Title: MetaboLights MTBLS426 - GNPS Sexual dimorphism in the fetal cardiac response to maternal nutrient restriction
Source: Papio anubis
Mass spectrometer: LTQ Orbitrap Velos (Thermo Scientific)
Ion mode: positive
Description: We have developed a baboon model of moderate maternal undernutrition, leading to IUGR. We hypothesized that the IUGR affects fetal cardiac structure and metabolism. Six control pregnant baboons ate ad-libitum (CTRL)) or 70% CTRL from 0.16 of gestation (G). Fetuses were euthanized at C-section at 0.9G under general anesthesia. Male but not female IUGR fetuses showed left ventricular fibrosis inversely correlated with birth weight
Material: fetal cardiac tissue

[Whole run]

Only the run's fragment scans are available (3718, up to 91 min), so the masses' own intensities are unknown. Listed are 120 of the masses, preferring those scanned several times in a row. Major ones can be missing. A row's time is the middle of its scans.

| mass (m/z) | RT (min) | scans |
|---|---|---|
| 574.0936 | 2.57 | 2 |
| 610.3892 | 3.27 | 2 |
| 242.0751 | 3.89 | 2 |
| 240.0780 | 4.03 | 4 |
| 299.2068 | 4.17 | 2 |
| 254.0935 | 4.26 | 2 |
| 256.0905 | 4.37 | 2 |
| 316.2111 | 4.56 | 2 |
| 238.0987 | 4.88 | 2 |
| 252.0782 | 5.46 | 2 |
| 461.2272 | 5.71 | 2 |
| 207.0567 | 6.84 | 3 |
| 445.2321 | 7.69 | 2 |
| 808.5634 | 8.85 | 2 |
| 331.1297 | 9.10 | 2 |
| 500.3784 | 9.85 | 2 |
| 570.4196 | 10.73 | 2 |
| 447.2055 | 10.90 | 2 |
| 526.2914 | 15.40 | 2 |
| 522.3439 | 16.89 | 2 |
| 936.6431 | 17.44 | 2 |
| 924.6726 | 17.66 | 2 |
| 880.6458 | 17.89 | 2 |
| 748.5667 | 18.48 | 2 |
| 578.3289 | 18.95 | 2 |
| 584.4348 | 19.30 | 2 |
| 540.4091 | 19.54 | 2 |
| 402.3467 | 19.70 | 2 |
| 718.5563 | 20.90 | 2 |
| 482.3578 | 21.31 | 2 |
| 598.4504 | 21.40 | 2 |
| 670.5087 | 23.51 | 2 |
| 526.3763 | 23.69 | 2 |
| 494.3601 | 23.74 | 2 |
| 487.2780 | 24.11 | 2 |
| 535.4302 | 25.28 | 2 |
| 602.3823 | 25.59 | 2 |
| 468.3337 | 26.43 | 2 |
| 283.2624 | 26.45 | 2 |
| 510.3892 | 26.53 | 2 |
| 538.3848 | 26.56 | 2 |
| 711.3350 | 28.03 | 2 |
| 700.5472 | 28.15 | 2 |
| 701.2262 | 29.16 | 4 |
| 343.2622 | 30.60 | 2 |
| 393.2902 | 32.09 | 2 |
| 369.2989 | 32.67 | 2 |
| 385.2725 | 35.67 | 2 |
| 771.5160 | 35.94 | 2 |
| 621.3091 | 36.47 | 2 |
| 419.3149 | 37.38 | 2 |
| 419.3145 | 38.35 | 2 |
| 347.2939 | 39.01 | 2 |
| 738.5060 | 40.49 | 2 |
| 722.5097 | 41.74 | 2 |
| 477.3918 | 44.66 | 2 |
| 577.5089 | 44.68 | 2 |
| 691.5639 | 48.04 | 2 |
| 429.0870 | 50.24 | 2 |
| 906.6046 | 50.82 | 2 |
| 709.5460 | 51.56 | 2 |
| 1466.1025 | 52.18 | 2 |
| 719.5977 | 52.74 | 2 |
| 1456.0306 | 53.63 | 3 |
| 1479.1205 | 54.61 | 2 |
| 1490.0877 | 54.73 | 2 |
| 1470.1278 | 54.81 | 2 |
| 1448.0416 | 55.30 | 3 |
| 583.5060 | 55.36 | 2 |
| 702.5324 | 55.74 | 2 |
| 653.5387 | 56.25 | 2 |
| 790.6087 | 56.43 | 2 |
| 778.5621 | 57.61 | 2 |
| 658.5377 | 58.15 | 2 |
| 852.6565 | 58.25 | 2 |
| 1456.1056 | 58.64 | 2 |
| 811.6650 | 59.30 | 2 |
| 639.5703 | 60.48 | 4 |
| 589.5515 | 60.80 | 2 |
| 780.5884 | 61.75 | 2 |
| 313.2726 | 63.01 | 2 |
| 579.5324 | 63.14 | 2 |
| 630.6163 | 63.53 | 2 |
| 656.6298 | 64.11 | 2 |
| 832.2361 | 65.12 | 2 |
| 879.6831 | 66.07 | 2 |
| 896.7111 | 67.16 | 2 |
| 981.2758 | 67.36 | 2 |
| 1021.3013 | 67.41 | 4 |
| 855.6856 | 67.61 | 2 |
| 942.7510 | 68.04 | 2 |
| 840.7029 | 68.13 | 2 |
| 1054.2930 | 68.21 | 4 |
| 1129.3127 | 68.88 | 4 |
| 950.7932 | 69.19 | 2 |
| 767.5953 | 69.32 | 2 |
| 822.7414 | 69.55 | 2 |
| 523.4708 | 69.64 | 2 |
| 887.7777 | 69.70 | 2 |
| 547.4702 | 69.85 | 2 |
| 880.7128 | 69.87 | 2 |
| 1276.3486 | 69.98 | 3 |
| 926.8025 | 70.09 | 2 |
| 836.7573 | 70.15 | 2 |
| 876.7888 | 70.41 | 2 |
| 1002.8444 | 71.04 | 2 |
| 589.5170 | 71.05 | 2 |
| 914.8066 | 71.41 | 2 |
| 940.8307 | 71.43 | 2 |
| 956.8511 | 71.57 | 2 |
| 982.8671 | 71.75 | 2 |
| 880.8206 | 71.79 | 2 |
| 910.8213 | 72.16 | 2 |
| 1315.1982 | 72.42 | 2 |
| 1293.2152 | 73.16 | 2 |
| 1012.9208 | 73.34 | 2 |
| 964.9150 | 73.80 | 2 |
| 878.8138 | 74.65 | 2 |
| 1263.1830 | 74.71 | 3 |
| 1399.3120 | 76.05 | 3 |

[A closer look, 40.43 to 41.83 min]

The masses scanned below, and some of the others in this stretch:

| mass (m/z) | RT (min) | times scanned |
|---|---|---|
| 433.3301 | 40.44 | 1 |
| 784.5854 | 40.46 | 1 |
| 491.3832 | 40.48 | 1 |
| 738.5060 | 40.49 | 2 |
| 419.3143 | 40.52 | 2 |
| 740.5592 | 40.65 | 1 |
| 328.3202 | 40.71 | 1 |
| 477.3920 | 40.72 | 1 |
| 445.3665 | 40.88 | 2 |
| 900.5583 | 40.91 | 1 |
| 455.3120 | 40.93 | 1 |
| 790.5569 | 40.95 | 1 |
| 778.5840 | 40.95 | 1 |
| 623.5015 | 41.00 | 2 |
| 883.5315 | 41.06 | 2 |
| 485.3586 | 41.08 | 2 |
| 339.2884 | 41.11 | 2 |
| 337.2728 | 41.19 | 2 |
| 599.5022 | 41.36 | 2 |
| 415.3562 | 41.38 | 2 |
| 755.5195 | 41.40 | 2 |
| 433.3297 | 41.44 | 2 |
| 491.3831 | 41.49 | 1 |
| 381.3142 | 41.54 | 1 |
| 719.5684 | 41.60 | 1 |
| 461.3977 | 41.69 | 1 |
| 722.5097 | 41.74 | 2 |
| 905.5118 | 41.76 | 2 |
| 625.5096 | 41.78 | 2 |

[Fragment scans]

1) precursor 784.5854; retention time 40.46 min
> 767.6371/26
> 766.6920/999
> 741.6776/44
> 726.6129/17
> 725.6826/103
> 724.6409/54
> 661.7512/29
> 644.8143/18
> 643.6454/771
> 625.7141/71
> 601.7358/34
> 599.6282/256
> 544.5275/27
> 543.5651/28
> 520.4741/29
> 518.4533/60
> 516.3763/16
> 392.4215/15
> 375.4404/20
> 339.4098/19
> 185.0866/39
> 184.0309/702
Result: Best ion formula, uncertain: C44H83NO8P+. A better scan would help confirm this. Much of the strong signal is not assigned to this ion.

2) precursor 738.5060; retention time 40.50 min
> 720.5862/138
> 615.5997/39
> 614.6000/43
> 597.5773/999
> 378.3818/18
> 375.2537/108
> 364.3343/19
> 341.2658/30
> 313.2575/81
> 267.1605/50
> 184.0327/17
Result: The ion is C41H73NO8P+. A better scan would help confirm this. Much of the strong signal is not assigned to this ion.

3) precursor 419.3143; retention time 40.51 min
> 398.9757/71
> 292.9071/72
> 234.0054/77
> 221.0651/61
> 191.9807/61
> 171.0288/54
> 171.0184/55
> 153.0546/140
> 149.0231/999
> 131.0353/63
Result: Likely formula C26H42O4 ([M+H]+, ion C26H43O4+). Confidence 0.71. Likely class: Benzene and substituted derivatives.
Possible structures for C26H42O4 [M+H]+ (probability):
  0.18 Diisononyl phthalate, CC(C)CCCCCCOC(=O)c1ccccc1C(=O)OCCCCCCC(C)C
  0.06 Octyl decyl phthalate, CCCCCCCCCCOC(=O)c1ccccc1C(=O)OCCCCCCCC
  0.04 2-O-(5-methylhexyl) 1-O-undecyl benzene-1,2-dicarboxylate, CCCCCCCCCCCOC(=O)c1ccccc1C(=O)OCCCCC(C)C
  0.04 Dinonyl phthalate, CCCCCCCCCOC(=O)c1ccccc1C(=O)OCCCCCCCCC
  0.04 1-O-dodecyl 2-O-(4-methylpentyl) benzene-1,2-dicarboxylate, CCCCCCCCCCCCOC(=O)c1ccccc1C(=O)OCCCC(C)C
  0.64 not listed
Assigned peaks:
  149.0231 C8H5O3+
  153.0546 C8H9O3+

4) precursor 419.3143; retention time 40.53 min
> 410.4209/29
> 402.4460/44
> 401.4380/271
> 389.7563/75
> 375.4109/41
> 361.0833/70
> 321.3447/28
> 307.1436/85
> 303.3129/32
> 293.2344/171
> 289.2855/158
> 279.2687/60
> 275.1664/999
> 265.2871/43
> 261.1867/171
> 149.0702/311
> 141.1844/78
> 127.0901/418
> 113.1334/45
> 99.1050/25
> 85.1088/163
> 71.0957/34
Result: Best ion formula, uncertain: C26H43O4+. Much of the strong signal is not assigned to this ion.

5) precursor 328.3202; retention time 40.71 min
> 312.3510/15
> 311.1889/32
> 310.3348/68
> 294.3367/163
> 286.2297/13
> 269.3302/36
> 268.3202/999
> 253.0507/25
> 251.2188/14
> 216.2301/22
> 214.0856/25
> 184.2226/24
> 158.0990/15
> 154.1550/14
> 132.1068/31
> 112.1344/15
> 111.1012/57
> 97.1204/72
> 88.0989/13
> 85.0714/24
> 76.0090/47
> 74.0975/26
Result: Best ion formula, uncertain: C20H42NO2+.

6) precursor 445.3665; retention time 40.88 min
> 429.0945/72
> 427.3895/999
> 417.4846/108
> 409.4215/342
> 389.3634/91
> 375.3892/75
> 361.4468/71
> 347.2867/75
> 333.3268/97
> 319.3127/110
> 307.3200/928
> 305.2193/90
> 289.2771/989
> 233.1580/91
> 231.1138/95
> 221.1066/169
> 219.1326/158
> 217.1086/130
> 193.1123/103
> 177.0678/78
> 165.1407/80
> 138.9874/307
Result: Best ion formula, uncertain: C29H49O3+. A better scan would help confirm this. Much of the strong signal is not assigned to this ion.

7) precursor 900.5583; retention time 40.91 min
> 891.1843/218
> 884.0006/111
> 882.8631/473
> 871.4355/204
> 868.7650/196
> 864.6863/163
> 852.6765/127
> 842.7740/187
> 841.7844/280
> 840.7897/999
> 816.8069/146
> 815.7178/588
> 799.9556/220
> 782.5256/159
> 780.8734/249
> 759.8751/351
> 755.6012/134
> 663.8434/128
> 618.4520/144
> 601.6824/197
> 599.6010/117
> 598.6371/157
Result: Best ion formula, uncertain: C47H83NO13P+. This ion alone may not settle the call. Much of the strong signal is not assigned to this ion.

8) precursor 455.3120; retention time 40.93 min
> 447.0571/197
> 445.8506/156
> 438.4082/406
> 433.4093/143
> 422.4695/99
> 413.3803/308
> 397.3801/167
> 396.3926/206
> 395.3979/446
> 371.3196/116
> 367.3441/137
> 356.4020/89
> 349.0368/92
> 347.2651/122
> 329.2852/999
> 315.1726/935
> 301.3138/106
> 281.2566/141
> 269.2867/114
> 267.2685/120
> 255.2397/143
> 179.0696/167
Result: Best ion formula, uncertain: C27H44NaO4+. A better scan would help confirm this.

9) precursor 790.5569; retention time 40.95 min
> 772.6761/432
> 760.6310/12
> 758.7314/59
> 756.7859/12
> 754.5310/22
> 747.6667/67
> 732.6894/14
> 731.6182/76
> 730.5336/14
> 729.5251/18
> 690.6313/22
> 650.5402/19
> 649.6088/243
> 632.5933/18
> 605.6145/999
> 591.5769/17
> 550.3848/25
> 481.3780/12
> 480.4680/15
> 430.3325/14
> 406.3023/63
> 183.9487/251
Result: Best ion formula, uncertain: C42H81NO10P+.

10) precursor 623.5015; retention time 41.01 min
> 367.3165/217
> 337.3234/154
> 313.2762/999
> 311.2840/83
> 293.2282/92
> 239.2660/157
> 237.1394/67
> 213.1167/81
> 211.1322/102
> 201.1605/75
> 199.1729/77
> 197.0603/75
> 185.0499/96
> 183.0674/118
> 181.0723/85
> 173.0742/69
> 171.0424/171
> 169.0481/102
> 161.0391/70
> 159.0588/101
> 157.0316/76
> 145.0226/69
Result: The ion is C41H67O4+. A better scan would help confirm this.

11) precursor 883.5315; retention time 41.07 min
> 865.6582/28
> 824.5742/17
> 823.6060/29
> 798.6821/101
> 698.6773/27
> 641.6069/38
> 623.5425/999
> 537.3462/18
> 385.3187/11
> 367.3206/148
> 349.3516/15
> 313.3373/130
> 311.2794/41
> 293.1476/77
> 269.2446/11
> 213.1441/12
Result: Probably PI 38:6, C47H79O13P, as [M+H]+. A better scan would help confirm this. Confidence 0.90.
Assigned peaks:
  367.3206 C23H43O3+
  623.5425 C42H71O3+

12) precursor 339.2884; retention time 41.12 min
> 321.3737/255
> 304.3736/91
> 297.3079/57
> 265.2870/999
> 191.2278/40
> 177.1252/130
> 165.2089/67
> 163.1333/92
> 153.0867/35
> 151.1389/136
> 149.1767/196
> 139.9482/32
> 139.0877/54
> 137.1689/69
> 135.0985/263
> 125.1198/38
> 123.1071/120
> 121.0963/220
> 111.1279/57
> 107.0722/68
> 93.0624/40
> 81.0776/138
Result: The ion is C21H39O3+. A better scan would help confirm this. Much of the strong signal is not assigned to this ion.

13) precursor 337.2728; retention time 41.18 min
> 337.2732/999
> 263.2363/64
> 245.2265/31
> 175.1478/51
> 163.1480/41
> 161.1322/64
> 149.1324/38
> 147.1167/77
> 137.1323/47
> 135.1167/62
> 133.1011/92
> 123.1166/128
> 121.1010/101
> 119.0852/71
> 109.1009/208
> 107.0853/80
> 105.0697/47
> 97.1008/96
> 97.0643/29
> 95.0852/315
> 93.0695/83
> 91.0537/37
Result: The ion is C21H37O3+. Confidence 1.00.
Assigned peaks:
  91.0537 C7H7+
  93.0695 C7H9+
  95.0852 C7H11+
  97.0643 C6H9O+
  97.1008 C7H13+
  105.0697 C8H9+
  107.0853 C8H11+
  109.1009 C8H13+
  119.0852 C9H11+
  121.1010 C9H13+
  123.1166 C9H15+
  133.1011 C10H13+
  135.1167 C10H15+
  137.1323 C10H17+
  147.1167 C11H15+
  149.1324 C11H17+
  161.1322 C12H17+
  163.1480 C12H19+
  175.1478 C13H19+
  245.2265 C18H29+ (loss of C3H8O3)
  263.2363 C18H31O+ (loss of C3H6O2)
  337.2732 C21H37O3+ precursor

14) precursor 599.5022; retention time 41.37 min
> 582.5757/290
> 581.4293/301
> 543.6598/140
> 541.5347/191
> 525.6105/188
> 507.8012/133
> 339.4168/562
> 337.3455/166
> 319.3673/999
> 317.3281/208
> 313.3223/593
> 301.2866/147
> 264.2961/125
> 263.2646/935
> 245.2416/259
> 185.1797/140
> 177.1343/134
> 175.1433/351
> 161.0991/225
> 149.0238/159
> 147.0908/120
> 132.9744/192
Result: Best ion formula, uncertain: C39H67O4+. Much of the strong signal is not assigned to this ion.

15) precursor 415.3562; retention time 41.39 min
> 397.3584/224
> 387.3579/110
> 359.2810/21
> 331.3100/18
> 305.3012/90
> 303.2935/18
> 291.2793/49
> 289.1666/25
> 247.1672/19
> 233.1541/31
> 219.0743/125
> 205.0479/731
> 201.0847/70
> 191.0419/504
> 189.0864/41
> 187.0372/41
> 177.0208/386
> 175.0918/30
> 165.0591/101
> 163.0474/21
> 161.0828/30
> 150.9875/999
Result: The ion is C28H47O2+. A better scan would help confirm this. Much of the strong signal is not assigned to this ion.

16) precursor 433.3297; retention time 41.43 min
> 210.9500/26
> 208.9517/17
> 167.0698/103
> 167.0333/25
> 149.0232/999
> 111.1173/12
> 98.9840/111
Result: [M+H]+ of C27H44O4; a weak lead is 2-O-(6-methylheptyl) 1-O-undecyl benzene-1,2-dicarboxylate, CCCCCCCCCCCOC(=O)c1ccccc1C(=O)OCCCCCC(C)C or something close to it. Confidence 0.51. Likely class: Benzene and substituted derivatives.
Assigned peaks:
  149.0232 C8H5O3+
  167.0698 C9H11O3+

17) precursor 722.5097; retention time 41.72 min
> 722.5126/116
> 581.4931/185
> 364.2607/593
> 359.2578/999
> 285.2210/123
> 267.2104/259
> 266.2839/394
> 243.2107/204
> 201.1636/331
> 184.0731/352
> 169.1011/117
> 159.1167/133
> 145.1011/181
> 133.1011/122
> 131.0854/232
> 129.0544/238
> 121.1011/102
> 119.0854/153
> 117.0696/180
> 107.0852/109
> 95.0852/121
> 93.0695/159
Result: The ion is C41H73NO7P+. Confidence 1.00.
Assigned peaks:
  93.0695 C7H9+
  95.0852 C7H11+
  107.0852 C8H11+
  117.0696 C9H9+
  119.0854 C9H11+
  121.1011 C9H13+
  129.0544 C6H9O3+
  131.0854 C10H11+
  133.1011 C10H13+
  145.1011 C11H13+
  159.1167 C12H15+
  169.1011 C13H13+
  184.0731 C5H15NO4P+
  201.1636 C15H21+
  243.2107 C18H27+
  266.2839 C18H36N+
  267.2104 C20H27+
  285.2210 C20H29O+
  359.2578 C23H35O3+
  364.2607 C18H39NO4P+
  581.4931 C39H65O3+
  722.5126 C41H73NO7P+ precursor

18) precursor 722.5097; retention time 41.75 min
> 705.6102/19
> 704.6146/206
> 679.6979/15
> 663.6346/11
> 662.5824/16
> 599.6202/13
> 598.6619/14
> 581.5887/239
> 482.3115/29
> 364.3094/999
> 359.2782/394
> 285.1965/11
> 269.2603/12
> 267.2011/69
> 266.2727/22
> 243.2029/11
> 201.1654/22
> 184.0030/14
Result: The ion is C41H73NO7P+. Confidence 0.98. Likely class: Glycerophospholipids. A better scan would help confirm this.

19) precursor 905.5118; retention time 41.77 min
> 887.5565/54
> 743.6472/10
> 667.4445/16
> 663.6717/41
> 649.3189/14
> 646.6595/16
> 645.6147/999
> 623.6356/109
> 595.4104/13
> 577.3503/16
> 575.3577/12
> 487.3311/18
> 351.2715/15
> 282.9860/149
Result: The ion is C47H79NaO13P+. A better scan would help confirm this. Much of the strong signal is not assigned to this ion.

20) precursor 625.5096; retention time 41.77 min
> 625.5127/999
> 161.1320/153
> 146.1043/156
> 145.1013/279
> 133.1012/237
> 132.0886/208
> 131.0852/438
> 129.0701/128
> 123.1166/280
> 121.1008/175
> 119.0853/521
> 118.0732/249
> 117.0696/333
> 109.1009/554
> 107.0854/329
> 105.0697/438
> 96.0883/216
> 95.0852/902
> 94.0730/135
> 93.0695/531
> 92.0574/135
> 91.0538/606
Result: Low-mass fragments fit 161.1320 C12H17+, 145.1013 C11H13+, 133.1012 C10H13+, 131.0852 C10H11+, 129.0701 C10H9+, 123.1166 C9H15+, 121.1008 C9H13+, 119.0853 C9H11+, 117.0696 C9H9+, 109.1009 C8H13+, 107.0854 C8H11+, 105.0697 C8H9+, 95.0852 C7H11+, 93.0695 C7H9+, 91.0538 C7H7+.

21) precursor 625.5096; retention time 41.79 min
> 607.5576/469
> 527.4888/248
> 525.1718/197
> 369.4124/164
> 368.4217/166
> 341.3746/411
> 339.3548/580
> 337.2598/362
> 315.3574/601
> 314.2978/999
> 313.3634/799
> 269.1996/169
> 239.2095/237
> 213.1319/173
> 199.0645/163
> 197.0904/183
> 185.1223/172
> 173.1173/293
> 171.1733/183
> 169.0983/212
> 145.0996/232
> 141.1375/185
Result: Low-mass fragments fit 173.1173 C9H17O3+.

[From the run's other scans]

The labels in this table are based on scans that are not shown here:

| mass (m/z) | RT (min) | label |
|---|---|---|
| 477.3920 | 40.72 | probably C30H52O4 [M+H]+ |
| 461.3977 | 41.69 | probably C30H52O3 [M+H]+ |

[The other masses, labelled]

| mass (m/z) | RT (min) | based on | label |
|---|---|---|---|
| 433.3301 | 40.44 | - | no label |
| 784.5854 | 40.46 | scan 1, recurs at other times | tentatively C44H83NO8P+ (the spectrum may be mixed) (perhaps background, or a peak's tail) |
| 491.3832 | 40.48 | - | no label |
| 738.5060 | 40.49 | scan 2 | probably C41H73NO8P+ (the spectrum may be mixed) |
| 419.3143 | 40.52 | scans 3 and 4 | probably C26H42O4 [M+H]+ |
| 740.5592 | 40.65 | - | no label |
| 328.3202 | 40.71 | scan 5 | tentatively C20H42NO2+ |
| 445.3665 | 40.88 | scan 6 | tentatively C29H49O3+ (the spectrum may be mixed) |
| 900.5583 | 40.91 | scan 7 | tentatively C47H83NO13P+ (the spectrum may be mixed) |
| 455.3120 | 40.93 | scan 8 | tentatively C27H44NaO4+ |
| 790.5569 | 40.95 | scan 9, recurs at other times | tentatively C42H81NO10P+ (perhaps background, or a peak's tail) |
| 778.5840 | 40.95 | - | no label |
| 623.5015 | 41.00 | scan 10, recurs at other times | probably C41H67O4+ (perhaps background, or a peak's tail) |
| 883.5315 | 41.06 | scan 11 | likely PI 38:6, C47H79O13P [M+H]+ |
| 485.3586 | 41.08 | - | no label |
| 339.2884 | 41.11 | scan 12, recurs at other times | probably C21H39O3+ (the spectrum may be mixed) (perhaps background, or a peak's tail) |
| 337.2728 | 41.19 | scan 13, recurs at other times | C21H37O3+ (perhaps background, or a peak's tail) |
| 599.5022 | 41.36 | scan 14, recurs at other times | tentatively C39H67O4+ (the spectrum may be mixed) (perhaps background, or a peak's tail) |
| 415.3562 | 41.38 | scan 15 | probably C28H47O2+ (the spectrum may be mixed) |
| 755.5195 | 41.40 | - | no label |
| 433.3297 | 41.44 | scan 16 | tentatively 2-O-(6-methylheptyl) 1-O-undecyl benzene-1,2-dicarboxylate or an isomer, C27H44O4 [M+H]+, usually a lab contaminant |
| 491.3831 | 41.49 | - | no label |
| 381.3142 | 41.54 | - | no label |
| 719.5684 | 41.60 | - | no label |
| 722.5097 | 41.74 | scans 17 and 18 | C41H73NO7P+ |
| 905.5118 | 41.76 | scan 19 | probably C47H79NaO13P+ (the spectrum may be mixed) |
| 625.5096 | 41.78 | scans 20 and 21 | no label |